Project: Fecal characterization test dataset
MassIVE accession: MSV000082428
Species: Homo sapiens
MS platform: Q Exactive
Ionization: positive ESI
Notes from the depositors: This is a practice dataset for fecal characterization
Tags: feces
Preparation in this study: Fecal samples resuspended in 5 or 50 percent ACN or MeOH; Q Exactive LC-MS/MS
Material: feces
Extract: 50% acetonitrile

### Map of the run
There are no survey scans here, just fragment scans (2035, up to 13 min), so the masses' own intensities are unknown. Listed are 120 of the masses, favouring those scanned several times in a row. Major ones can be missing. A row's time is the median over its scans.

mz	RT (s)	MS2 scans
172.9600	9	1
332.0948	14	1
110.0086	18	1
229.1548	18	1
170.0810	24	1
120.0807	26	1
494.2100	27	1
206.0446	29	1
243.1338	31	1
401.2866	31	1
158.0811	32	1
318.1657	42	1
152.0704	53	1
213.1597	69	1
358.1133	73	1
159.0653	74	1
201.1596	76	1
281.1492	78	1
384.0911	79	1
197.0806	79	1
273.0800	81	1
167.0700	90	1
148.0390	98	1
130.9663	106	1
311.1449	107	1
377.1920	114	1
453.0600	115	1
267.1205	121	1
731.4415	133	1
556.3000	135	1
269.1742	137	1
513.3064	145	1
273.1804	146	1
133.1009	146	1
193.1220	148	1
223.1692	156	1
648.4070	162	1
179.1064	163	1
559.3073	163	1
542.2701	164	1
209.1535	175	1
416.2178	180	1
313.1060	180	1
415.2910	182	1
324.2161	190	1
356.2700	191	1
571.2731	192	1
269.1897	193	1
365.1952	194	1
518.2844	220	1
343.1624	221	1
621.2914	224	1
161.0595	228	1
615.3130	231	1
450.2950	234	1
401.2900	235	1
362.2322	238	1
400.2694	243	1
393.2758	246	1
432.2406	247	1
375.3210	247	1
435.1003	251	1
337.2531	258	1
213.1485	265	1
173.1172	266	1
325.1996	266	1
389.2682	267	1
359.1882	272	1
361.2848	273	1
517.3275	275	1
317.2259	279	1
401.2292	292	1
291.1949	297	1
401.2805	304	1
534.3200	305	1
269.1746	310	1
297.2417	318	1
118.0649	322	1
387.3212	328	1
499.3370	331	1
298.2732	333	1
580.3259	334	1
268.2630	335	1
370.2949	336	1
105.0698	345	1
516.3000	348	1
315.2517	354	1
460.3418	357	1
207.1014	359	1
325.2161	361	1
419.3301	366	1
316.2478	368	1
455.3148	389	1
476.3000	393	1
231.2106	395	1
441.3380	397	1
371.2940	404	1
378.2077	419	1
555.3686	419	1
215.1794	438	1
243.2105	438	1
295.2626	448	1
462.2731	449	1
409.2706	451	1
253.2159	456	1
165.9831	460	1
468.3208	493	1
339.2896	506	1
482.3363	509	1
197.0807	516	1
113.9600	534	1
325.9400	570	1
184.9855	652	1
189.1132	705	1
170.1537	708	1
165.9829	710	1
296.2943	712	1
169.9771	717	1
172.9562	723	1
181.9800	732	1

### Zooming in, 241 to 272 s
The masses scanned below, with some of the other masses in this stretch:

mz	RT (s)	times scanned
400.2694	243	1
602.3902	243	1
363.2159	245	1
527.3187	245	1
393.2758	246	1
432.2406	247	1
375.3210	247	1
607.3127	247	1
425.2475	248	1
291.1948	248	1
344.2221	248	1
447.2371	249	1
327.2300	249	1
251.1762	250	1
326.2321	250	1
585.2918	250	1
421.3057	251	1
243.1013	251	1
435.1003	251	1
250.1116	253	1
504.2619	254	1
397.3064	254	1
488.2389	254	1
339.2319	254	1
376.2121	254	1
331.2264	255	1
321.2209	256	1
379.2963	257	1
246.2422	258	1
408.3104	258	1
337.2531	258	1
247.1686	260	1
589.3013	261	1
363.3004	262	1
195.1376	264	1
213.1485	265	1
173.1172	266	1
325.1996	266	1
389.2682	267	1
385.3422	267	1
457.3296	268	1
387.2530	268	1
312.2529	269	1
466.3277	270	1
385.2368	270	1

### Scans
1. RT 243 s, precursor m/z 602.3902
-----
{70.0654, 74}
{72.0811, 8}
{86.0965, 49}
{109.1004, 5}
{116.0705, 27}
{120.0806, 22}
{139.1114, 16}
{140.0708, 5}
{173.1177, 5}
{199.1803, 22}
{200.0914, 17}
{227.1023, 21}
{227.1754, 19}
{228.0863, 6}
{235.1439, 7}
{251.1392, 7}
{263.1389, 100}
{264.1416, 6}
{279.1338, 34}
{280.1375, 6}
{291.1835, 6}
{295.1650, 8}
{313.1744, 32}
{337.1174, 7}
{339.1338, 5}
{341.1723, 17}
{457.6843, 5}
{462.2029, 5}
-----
Fragments with one fitting formula: 173.1177 C9H17O3+, 139.1114 C9H15O+, 120.0806 C8H10N+, 116.0705 C5H10NO2+, 86.0965 C5H12N+, 72.0811 C4H10N+, 70.0654 C4H8N+. Possible markers: 120.0806 (phenylalanine immonium), 86.0965 (leucine or isoleucine immonium), 70.0654 (proline immonium). No formula scored well. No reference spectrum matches.

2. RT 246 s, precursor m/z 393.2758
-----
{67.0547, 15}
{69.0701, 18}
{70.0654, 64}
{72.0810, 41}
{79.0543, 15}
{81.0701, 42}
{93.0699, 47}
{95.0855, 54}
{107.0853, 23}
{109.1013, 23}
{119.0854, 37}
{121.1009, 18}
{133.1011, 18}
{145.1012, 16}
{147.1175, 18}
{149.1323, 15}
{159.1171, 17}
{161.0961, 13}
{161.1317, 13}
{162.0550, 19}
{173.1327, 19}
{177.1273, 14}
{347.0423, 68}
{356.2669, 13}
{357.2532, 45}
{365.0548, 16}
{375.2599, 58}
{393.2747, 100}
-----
Ion formula probably C22H37N2O4+. Confidence 0.60.
Assigned peaks: 67.0547 C5H7+; 69.0701 C5H9+; 70.0654 C4H8N+; 72.0810 C4H10N+; 79.0543 C6H7+; 81.0701 C6H9+; 93.0699 C7H9+; 95.0855 C7H11+; 107.0853 C8H11+; 109.1013 C8H13+; 119.0854 C9H11+; 121.1009 C9H13+; 133.1011 C10H13+; 145.1012 C11H13+; 147.1175 C11H15+; 149.1323 C11H17+; 159.1171 C12H15+; 161.0961 C11H13O+; 161.1317 C12H17+; 162.0550 C9H8NO2+; 173.1327 C13H17+; 177.1273 C12H17O+; 357.2532 C22H33N2O2+ loss of 2 H2O; 393.2747 C22H37N2O4+ precursor

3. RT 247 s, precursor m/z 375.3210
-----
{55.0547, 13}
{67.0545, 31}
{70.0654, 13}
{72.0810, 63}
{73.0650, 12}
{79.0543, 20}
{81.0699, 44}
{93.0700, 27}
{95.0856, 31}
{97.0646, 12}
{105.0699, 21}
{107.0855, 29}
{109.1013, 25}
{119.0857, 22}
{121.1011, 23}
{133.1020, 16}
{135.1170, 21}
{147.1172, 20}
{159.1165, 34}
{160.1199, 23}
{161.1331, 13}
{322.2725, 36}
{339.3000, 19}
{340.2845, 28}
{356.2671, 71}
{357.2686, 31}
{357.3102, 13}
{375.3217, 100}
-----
Ion C20H43N2O4+, likely [M+H]+ of C20H42N2O4; structure open. Confidence 0.81.
Assigned peaks: 55.0547 C4H7+; 67.0545 C5H7+; 70.0654 C4H8N+; 72.0810 C4H10N+; 73.0650 C4H9O+; 79.0543 C6H7+; 81.0699 C6H9+; 93.0700 C7H9+; 95.0856 C7H11+; 97.0646 C6H9O+; 105.0699 C8H9+; 107.0855 C8H11+; 109.1013 C8H13+; 119.0857 C9H11+; 121.1011 C9H13+; 133.1020 C10H13+; 135.1170 C10H15+; 147.1172 C11H15+; 159.1165 C12H15+; 161.1331 C12H17+; 339.3000 C20H39N2O2+ loss of 2 H2O; 340.2845 C20H38NO3+ loss of H2O + NH3; 357.3102 C20H41N2O3+ loss of H2O; 375.3217 C20H43N2O4+ precursor
Possible structures for C20H42N2O4 [M+H]+ (probability): NCCCCNC(=O)CCCCCCCC(O)C(O)CCCCCCO (in silico) (0.17); not listed (0.83)

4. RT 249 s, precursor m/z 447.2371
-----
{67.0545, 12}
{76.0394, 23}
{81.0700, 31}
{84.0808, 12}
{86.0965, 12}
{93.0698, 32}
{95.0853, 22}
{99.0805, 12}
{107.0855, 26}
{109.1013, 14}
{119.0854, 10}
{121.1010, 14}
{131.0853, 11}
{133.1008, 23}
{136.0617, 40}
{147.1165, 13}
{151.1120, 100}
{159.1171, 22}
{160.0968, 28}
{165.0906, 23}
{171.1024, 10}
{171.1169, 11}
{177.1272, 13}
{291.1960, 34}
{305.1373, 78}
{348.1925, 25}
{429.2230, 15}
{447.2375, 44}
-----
Fragments with one fitting formula: 171.1169 C13H15+, 160.0968 C7H14NO3+, 159.1171 C12H15+, 151.1120 C10H15O+, 147.1165 C11H15+, 136.0617 C5H6N5+, 133.1008 C10H13+, 131.0853 C10H11+, 121.1010 C9H13+, 119.0854 C9H11+, 109.1013 C8H13+, 107.0855 C8H11+, 99.0805 C6H11O+, 95.0853 C7H11+, 93.0698 C7H9+, 86.0965 C5H12N+, 84.0808 C5H10N+, 81.0700 C6H9+, 76.0394 C2H6NO2+, 67.0545 C5H7+. Possible markers: 136.0617 (protonated adenine). No formula scored well. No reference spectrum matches.

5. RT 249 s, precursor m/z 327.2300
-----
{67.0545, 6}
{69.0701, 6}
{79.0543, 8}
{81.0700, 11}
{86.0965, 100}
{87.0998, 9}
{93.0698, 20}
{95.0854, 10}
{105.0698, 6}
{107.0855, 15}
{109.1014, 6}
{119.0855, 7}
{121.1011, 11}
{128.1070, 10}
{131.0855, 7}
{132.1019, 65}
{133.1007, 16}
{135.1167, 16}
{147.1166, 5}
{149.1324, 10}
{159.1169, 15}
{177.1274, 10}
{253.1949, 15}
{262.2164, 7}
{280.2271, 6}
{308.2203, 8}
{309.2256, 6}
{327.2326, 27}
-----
Fragments with one fitting formula: 159.1169 C12H15+, 149.1324 C11H17+, 147.1166 C11H15+, 135.1167 C10H15+, 133.1007 C10H13+, 131.0855 C10H11+, 121.1011 C9H13+, 119.0855 C9H11+, 109.1014 C8H13+, 107.0855 C8H11+, 105.0698 C8H9+, 95.0854 C7H11+, 93.0698 C7H9+, 86.0965 C5H12N+, 81.0700 C6H9+, 79.0543 C6H7+, 69.0701 C5H9+, 67.0545 C5H7+. Possible markers: 86.0965 (leucine or isoleucine immonium). No formula scored well. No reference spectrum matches.

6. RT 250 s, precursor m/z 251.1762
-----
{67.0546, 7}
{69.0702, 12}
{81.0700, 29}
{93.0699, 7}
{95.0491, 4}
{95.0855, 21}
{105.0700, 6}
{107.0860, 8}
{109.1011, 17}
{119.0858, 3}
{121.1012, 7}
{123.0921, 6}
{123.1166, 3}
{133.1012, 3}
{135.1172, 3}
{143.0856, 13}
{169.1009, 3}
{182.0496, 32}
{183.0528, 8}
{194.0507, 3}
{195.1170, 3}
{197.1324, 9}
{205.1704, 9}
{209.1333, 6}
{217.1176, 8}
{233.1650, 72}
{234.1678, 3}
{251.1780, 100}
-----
Neutral losses: H2O to 233.1650, CH2O2 to 205.1704. Fragments with one fitting formula: 143.0856 C11H11+, 123.0921 C7H11N2+, 121.1012 C9H13+, 109.1011 C8H13+, 107.0860 C8H11+, 105.0700 C8H9+, 95.0855 C7H11+, 93.0699 C7H9+, 81.0700 C6H9+, 69.0702 C5H9+, 67.0546 C5H7+. No formula scored well. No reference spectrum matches.

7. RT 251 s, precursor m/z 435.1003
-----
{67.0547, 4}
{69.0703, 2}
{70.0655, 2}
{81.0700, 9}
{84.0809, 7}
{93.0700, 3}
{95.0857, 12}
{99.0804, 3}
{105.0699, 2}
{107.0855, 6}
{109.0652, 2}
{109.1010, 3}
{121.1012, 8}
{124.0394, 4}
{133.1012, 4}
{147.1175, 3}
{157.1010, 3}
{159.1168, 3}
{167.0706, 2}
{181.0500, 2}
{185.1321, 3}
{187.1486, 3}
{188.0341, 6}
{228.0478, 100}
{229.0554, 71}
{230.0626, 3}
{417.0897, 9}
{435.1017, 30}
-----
Ranked ion formulas (unconfirmed): C23H19N2O5S+, score 0.72. If right, neutral C23H18N2O5S, [M+H]+. Assuming C23H19N2O5S+: assigned product ions: 417.0897 C23H17N2O4S+, 228.0478 C13H10NOS+, 188.0341 C10H6NO3+, 107.0855 C8H11+, 95.0857 C7H11+, 84.0809 C5H10N+, 81.0700 C6H9+. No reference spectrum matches.

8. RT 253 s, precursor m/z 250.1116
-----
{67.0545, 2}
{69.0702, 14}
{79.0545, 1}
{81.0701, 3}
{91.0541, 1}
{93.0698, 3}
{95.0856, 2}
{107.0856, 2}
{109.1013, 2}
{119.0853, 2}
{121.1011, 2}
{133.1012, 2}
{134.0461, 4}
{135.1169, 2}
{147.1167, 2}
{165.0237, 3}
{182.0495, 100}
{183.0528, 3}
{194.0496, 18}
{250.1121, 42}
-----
[M+H]+ of C11H15N5S; best candidate, uncertain: N-(3-methylbut-2-enyl)-2-methylsulfanyl-7H-purin-6-amine, CSc1nc(NCC=C(C)C)c2[nH]cnc2n1. Confidence 0.52.
Assigned peaks: 69.0702 C5H9+; 134.0461 C5H4N5+; 182.0495 C6H8N5S+ loss of C5H8; 194.0496 C7H8N5S+ loss of C4H8; 250.1121 C11H16N5S+ precursor
Possible structures for C11H15N5S [M+H]+ (probability): N-(3-methylbut-2-enyl)-2-methylsulfanyl-7H-purin-6-amine, CSc1nc(NCC=C(C)C)c2[nH]cnc2n1 (0.52); not listed (0.48)

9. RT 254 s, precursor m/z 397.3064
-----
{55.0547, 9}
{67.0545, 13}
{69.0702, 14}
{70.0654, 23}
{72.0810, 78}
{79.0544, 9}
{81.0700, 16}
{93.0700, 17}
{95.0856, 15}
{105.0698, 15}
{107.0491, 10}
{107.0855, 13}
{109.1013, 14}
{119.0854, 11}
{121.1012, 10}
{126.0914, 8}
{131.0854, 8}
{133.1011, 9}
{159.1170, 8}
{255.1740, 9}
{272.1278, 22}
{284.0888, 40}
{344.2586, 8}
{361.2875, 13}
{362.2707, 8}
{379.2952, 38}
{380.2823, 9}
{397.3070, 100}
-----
Ion C22H41N2O4+, likely [M+H]+ of C22H40N2O4; structure open. Confidence 0.80.
Assigned peaks: 55.0547 C4H7+; 67.0545 C5H7+; 69.0702 C5H9+; 70.0654 C4H8N+; 72.0810 C4H10N+; 79.0544 C6H7+; 81.0700 C6H9+; 93.0700 C7H9+; 95.0856 C7H11+; 105.0698 C8H9+; 107.0491 C7H7O+; 107.0855 C8H11+; 109.1013 C8H13+; 119.0854 C9H11+; 121.1012 C9H13+; 126.0914 C7H12NO+; 131.0854 C10H11+; 133.1011 C10H13+; 159.1170 C12H15+; 344.2586 C22H34NO2+ loss of 2 H2O + NH3; 379.2952 C22H39N2O3+ loss of H2O; 397.3070 C22H41N2O4+ precursor

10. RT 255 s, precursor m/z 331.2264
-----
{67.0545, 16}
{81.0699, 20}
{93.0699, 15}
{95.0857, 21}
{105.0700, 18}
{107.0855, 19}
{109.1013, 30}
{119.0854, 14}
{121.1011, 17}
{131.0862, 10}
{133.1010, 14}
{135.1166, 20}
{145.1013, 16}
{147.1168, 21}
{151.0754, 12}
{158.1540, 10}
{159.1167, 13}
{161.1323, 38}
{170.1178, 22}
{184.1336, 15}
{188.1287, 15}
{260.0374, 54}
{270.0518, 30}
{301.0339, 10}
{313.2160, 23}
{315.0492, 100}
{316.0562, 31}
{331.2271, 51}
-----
Ion formula C21H31O3+; adduct and structure open. Confidence 0.98. Likely class: Steroids and steroid derivatives.
Assigned peaks: 67.0545 C5H7+; 81.0699 C6H9+; 93.0699 C7H9+; 95.0857 C7H11+; 105.0700 C8H9+; 107.0855 C8H11+; 109.1013 C8H13+; 119.0854 C9H11+; 121.1011 C9H13+; 131.0862 C10H11+; 133.1010 C10H13+; 135.1166 C10H15+; 145.1013 C11H13+; 147.1168 C11H15+; 151.0754 C9H11O2+; 159.1167 C12H15+; 161.1323 C12H17+; 313.2160 C21H29O2+ loss of H2O; 331.2271 C21H31O3+ precursor

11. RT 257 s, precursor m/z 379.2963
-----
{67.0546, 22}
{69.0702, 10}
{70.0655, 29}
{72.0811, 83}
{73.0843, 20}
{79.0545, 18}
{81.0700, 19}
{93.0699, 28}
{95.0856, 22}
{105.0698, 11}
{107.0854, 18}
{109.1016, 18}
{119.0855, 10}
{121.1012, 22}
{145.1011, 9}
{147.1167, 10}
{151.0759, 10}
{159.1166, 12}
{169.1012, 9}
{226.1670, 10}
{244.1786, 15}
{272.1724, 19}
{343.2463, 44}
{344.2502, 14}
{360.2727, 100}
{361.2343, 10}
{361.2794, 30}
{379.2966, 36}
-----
Comes out with scan 9, and the two masses fit one molecule, C22H40N2O4, as [M+H]+ there and [M+H-H2O]+ here. The ion is then C22H39N2O3+.
Assigned peaks: 67.0546 C5H7+; 69.0702 C5H9+; 70.0655 C4H8N+; 72.0811 C4H10N+; 79.0545 C6H7+; 81.0700 C6H9+; 93.0699 C7H9+; 95.0856 C7H11+; 105.0698 C8H9+; 107.0854 C8H11+; 109.1016 C8H13+; 119.0855 C9H11+; 121.1012 C9H13+; 145.1011 C11H13+; 147.1167 C11H15+; 151.0759 C9H11O2+; 159.1166 C12H15+; 169.1012 C13H13+; 379.2966 C22H39N2O3+ precursor

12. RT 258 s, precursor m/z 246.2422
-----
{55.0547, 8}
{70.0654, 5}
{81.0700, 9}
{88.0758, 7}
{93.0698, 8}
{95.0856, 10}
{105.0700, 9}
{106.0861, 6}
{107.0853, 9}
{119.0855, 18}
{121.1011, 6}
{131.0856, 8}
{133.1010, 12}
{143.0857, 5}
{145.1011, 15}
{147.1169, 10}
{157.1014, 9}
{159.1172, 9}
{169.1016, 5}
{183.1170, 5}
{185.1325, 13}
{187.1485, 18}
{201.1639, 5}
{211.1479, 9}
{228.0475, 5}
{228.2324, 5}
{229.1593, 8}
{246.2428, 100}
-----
Ion formula probably C14H32NO2+.

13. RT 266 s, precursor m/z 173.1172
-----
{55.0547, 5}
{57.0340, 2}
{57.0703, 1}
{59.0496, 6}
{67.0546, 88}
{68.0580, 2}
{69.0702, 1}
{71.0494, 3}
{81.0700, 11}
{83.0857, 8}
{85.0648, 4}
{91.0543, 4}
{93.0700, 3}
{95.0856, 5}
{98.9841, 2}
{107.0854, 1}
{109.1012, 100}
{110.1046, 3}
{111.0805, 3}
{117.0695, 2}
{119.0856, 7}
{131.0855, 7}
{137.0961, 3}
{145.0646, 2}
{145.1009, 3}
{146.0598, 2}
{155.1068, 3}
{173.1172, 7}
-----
Ion formula C9H17O3+; adduct and structure open. Confidence 1.00.
Assigned peaks: 55.0547 C4H7+; 59.0496 C3H7O+; 67.0546 C5H7+; 81.0700 C6H9+ loss of C3H8O3; 83.0857 C6H11+ loss of C3H6O3; 91.0543 C7H7+; 95.0856 C7H11+ loss of C2H6O3; 109.1012 C8H13+ loss of CH2O2 + H2O; 119.0856 C9H11+ loss of 3 H2O; 173.1172 C9H17O3+ precursor

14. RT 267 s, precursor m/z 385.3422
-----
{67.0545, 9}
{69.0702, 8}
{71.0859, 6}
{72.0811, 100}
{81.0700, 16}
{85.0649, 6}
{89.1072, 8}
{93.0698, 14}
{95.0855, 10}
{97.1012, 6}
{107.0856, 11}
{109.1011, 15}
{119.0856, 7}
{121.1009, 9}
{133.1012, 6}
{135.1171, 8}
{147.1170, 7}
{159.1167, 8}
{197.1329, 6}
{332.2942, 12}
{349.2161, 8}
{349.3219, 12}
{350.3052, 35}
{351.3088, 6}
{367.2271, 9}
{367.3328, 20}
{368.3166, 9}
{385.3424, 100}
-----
Ion C22H45N2O3+, likely [M+H]+ of C22H44N2O3; structure open. Confidence 0.92.
Assigned peaks: 67.0545 C5H7+; 69.0702 C5H9+; 71.0859 C5H11+; 72.0811 C4H10N+; 81.0700 C6H9+; 85.0649 C5H9O+; 89.1072 C4H13N2+; 93.0698 C7H9+; 95.0855 C7H11+; 97.1012 C7H13+; 107.0856 C8H11+; 109.1011 C8H13+; 119.0856 C9H11+; 121.1009 C9H13+; 133.1012 C10H13+; 135.1171 C10H15+; 147.1170 C11H15+; 159.1167 C12H15+; 197.1329 C15H17+; 332.2942 C22H38NO+ loss of 2 H2O + NH3; 349.3219 C22H41N2O+ loss of 2 H2O; 350.3052 C22H40NO2+ loss of H2O + NH3; 367.3328 C22H43N2O2+ loss of H2O; 368.3166 C22H42NO3+ loss of NH3; 385.3424 C22H45N2O3+ precursor

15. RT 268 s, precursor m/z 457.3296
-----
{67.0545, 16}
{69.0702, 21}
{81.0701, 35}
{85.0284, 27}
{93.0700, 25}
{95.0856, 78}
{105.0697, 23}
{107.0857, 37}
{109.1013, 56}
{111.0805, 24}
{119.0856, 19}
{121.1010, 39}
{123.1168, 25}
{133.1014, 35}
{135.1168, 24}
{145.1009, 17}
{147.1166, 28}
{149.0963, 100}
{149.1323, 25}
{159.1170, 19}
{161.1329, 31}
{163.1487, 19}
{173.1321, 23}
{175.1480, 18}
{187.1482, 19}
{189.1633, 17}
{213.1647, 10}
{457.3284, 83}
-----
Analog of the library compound (CC(=CCCC(C)C1CCC2(C)C3=CCC4C(C)(C)C(=O)CCC4(C)C3CCC12C)C(=O)O); mass difference +1.9793, +O -CH2. Formula C29H44O4, [M+H]+. The link is tentative.
Assigned peaks: 67.0545 C5H7+; 69.0702 C5H9+; 81.0701 C6H9+; 93.0700 C7H9+; 95.0856 C7H11+; 105.0697 C8H9+; 107.0857 C8H11+; 109.1013 C8H13+; 111.0805 C7H11O+; 119.0856 C9H11+; 121.1010 C9H13+; 123.1168 C9H15+; 133.1014 C10H13+; 135.1168 C10H15+; 145.1009 C11H13+; 147.1166 C11H15+; 149.0963 C10H13O+; 149.1323 C11H17+; 159.1170 C12H15+; 161.1329 C12H17+; 163.1487 C12H19+; 173.1321 C13H17+; 175.1480 C13H19+; 187.1482 C14H19+; 189.1633 C14H21+; 457.3284 C29H45O4+ precursor

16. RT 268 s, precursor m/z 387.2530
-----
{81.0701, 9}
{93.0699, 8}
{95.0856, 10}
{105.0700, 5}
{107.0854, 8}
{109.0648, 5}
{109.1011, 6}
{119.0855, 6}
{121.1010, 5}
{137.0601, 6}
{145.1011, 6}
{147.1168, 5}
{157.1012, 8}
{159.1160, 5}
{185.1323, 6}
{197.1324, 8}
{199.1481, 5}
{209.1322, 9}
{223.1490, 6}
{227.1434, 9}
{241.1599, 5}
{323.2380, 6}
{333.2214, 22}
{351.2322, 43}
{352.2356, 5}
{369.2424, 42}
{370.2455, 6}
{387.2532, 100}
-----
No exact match. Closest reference: Gitoxigenin, CC12CCC(O)CC1CCC1C2CCC2(C)C(C3=CC(=O)OC3)C(O)CC12O ([M+H-H2O]+ 373.2373), shifted by +14.0157 (+CH2). Ion formula C24H35O4+. The scaffold is a hypothesis.
Assigned peaks: 81.0701 C6H9+; 93.0699 C7H9+; 95.0856 C7H11+; 105.0700 C8H9+; 107.0854 C8H11+; 109.1011 C8H13+; 119.0855 C9H11+; 121.1010 C9H13+; 145.1011 C11H13+; 147.1168 C11H15+; 157.1012 C12H13+; 159.1160 C12H15+; 185.1323 C14H17+; 197.1324 C15H17+; 199.1481 C15H19+; 209.1322 C16H17+; 223.1490 C17H19+; 323.2380 C23H31O+ loss of CH2O2 + H2O; 333.2214 C24H29O+ loss of 3 H2O; 351.2322 C24H31O2+ loss of 2 H2O; 369.2424 C24H33O3+ loss of H2O; 387.2532 C24H35O4+ precursor

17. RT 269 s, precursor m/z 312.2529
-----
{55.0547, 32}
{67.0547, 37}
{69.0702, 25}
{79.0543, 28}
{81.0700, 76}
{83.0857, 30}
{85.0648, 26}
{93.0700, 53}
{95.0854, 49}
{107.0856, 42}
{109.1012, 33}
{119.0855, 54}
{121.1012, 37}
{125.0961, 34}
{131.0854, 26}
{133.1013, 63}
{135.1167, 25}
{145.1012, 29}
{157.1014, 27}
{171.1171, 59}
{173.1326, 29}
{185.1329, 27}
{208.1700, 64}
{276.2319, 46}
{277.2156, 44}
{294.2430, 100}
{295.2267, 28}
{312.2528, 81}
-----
Ion formula C18H34NO3+; adduct and structure open. Confidence 1.00.
Assigned peaks: 55.0547 C4H7+; 67.0547 C5H7+; 69.0702 C5H9+; 79.0543 C6H7+; 81.0700 C6H9+; 83.0857 C6H11+; 85.0648 C5H9O+; 93.0700 C7H9+; 95.0854 C7H11+; 107.0856 C8H11+; 109.1012 C8H13+; 119.0855 C9H11+; 121.1012 C9H13+; 125.0961 C8H13O+; 131.0854 C10H11+; 133.1013 C10H13+; 135.1167 C10H15+; 145.1012 C11H13+; 157.1014 C12H13+; 171.1171 C13H15+; 208.1700 C13H22NO+; 276.2319 C18H30NO+ loss of 2 H2O; 277.2156 C18H29O2+ loss of H2O + NH3; 294.2430 C18H32NO2+ loss of H2O; 295.2267 C18H31O3+ loss of NH3; 312.2528 C18H34NO3+ precursor

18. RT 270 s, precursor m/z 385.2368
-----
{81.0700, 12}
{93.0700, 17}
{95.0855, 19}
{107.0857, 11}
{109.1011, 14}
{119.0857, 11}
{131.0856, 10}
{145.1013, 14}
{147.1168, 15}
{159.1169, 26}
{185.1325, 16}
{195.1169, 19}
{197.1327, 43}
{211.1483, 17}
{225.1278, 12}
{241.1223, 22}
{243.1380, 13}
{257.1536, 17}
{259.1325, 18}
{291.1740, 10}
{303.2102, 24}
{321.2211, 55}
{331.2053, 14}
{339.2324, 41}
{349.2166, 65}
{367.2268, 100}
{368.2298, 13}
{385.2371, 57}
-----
Ion formula C24H33O4+; adduct and structure open. Confidence 1.00. Likely class: Steroids and steroid derivatives.
Assigned peaks: 81.0700 C6H9+; 93.0700 C7H9+; 95.0855 C7H11+; 107.0857 C8H11+; 109.1011 C8H13+; 119.0857 C9H11+; 131.0856 C10H11+; 145.1013 C11H13+; 147.1168 C11H15+; 159.1169 C12H15+; 185.1325 C14H17+; 195.1169 C15H15+; 197.1327 C15H17+; 211.1483 C16H19+; 225.1278 C16H17O+; 241.1223 C16H17O2+; 243.1380 C16H19O2+; 257.1536 C17H21O2+; 259.1325 C16H19O3+; 291.1740 C21H23O+; 303.2102 C23H27+; 321.2211 C23H29O+ loss of CH2O2 + H2O; 331.2053 C24H27O+ loss of 3 H2O; 339.2324 C23H31O2+ loss of CH2O2; 349.2166 C24H29O2+ loss of 2 H2O; 367.2268 C24H31O3+ loss of H2O; 385.2371 C24H33O4+ precursor
Possible structures for C24H34O5 [M+H-H2O]+ (probability): Dehydrocholic acid, CC(CCC(=O)O)C1CCC2C3C(=O)CC4CC(=O)CCC4(C)C3CC(=O)C12C (0.20); 3,12,15-Trioxo-5beta-cholan-24-oic Acid, CC(CCC(=O)O)C1CC(=O)C2C3CCC4CC(=O)CCC4(C)C3CC(=O)C12C (0.07); not listed (0.73)

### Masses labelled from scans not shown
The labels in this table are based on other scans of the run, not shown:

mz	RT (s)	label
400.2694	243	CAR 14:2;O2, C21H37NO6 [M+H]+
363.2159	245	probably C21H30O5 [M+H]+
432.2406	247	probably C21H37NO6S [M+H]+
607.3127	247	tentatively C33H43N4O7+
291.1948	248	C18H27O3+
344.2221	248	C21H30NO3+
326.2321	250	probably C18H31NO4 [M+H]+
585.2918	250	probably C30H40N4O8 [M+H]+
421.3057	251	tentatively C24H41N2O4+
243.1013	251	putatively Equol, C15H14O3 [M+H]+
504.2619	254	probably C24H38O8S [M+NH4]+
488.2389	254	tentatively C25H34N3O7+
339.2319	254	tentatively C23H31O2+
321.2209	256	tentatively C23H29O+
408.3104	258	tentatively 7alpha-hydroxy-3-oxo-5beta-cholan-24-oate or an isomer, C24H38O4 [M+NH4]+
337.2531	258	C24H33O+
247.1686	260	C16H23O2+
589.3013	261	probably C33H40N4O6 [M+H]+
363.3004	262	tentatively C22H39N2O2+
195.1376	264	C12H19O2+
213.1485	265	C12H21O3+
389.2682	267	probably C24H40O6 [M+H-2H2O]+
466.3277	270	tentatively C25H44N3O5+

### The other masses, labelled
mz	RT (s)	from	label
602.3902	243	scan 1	unknown
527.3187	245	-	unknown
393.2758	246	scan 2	tentatively C22H37N2O4+
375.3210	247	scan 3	probably C20H42N2O4 [M+H]+
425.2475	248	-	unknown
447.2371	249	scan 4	unknown
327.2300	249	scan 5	unknown
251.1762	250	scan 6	unknown
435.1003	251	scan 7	unknown
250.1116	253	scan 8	tentatively N-(3-methylbut-2-enyl)-2-methylsulfanyl-7H-purin-6-amine, C11H15N5S [M+H]+
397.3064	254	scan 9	probably C22H40N2O4 [M+H]+
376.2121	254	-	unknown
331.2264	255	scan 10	C21H31O3+
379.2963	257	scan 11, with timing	probably [M+H-H2O]+ of the molecule that gives 397.3064 (C22H40N2O4)
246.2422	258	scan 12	tentatively C14H32NO2+
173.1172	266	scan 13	C9H17O3+
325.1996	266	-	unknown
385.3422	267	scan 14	probably C22H44N2O3 [M+H]+
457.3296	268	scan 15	probably C29H44O4 [M+H]+
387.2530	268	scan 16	C24H35O4+
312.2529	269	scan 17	C18H34NO3+
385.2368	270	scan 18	C24H33O4+

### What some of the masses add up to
- At 254 s, 2 masses probably come from one molecule, C22H40N2O4: 397.3064 [M+H]+ and 379.2963 [M+H-H2O]+.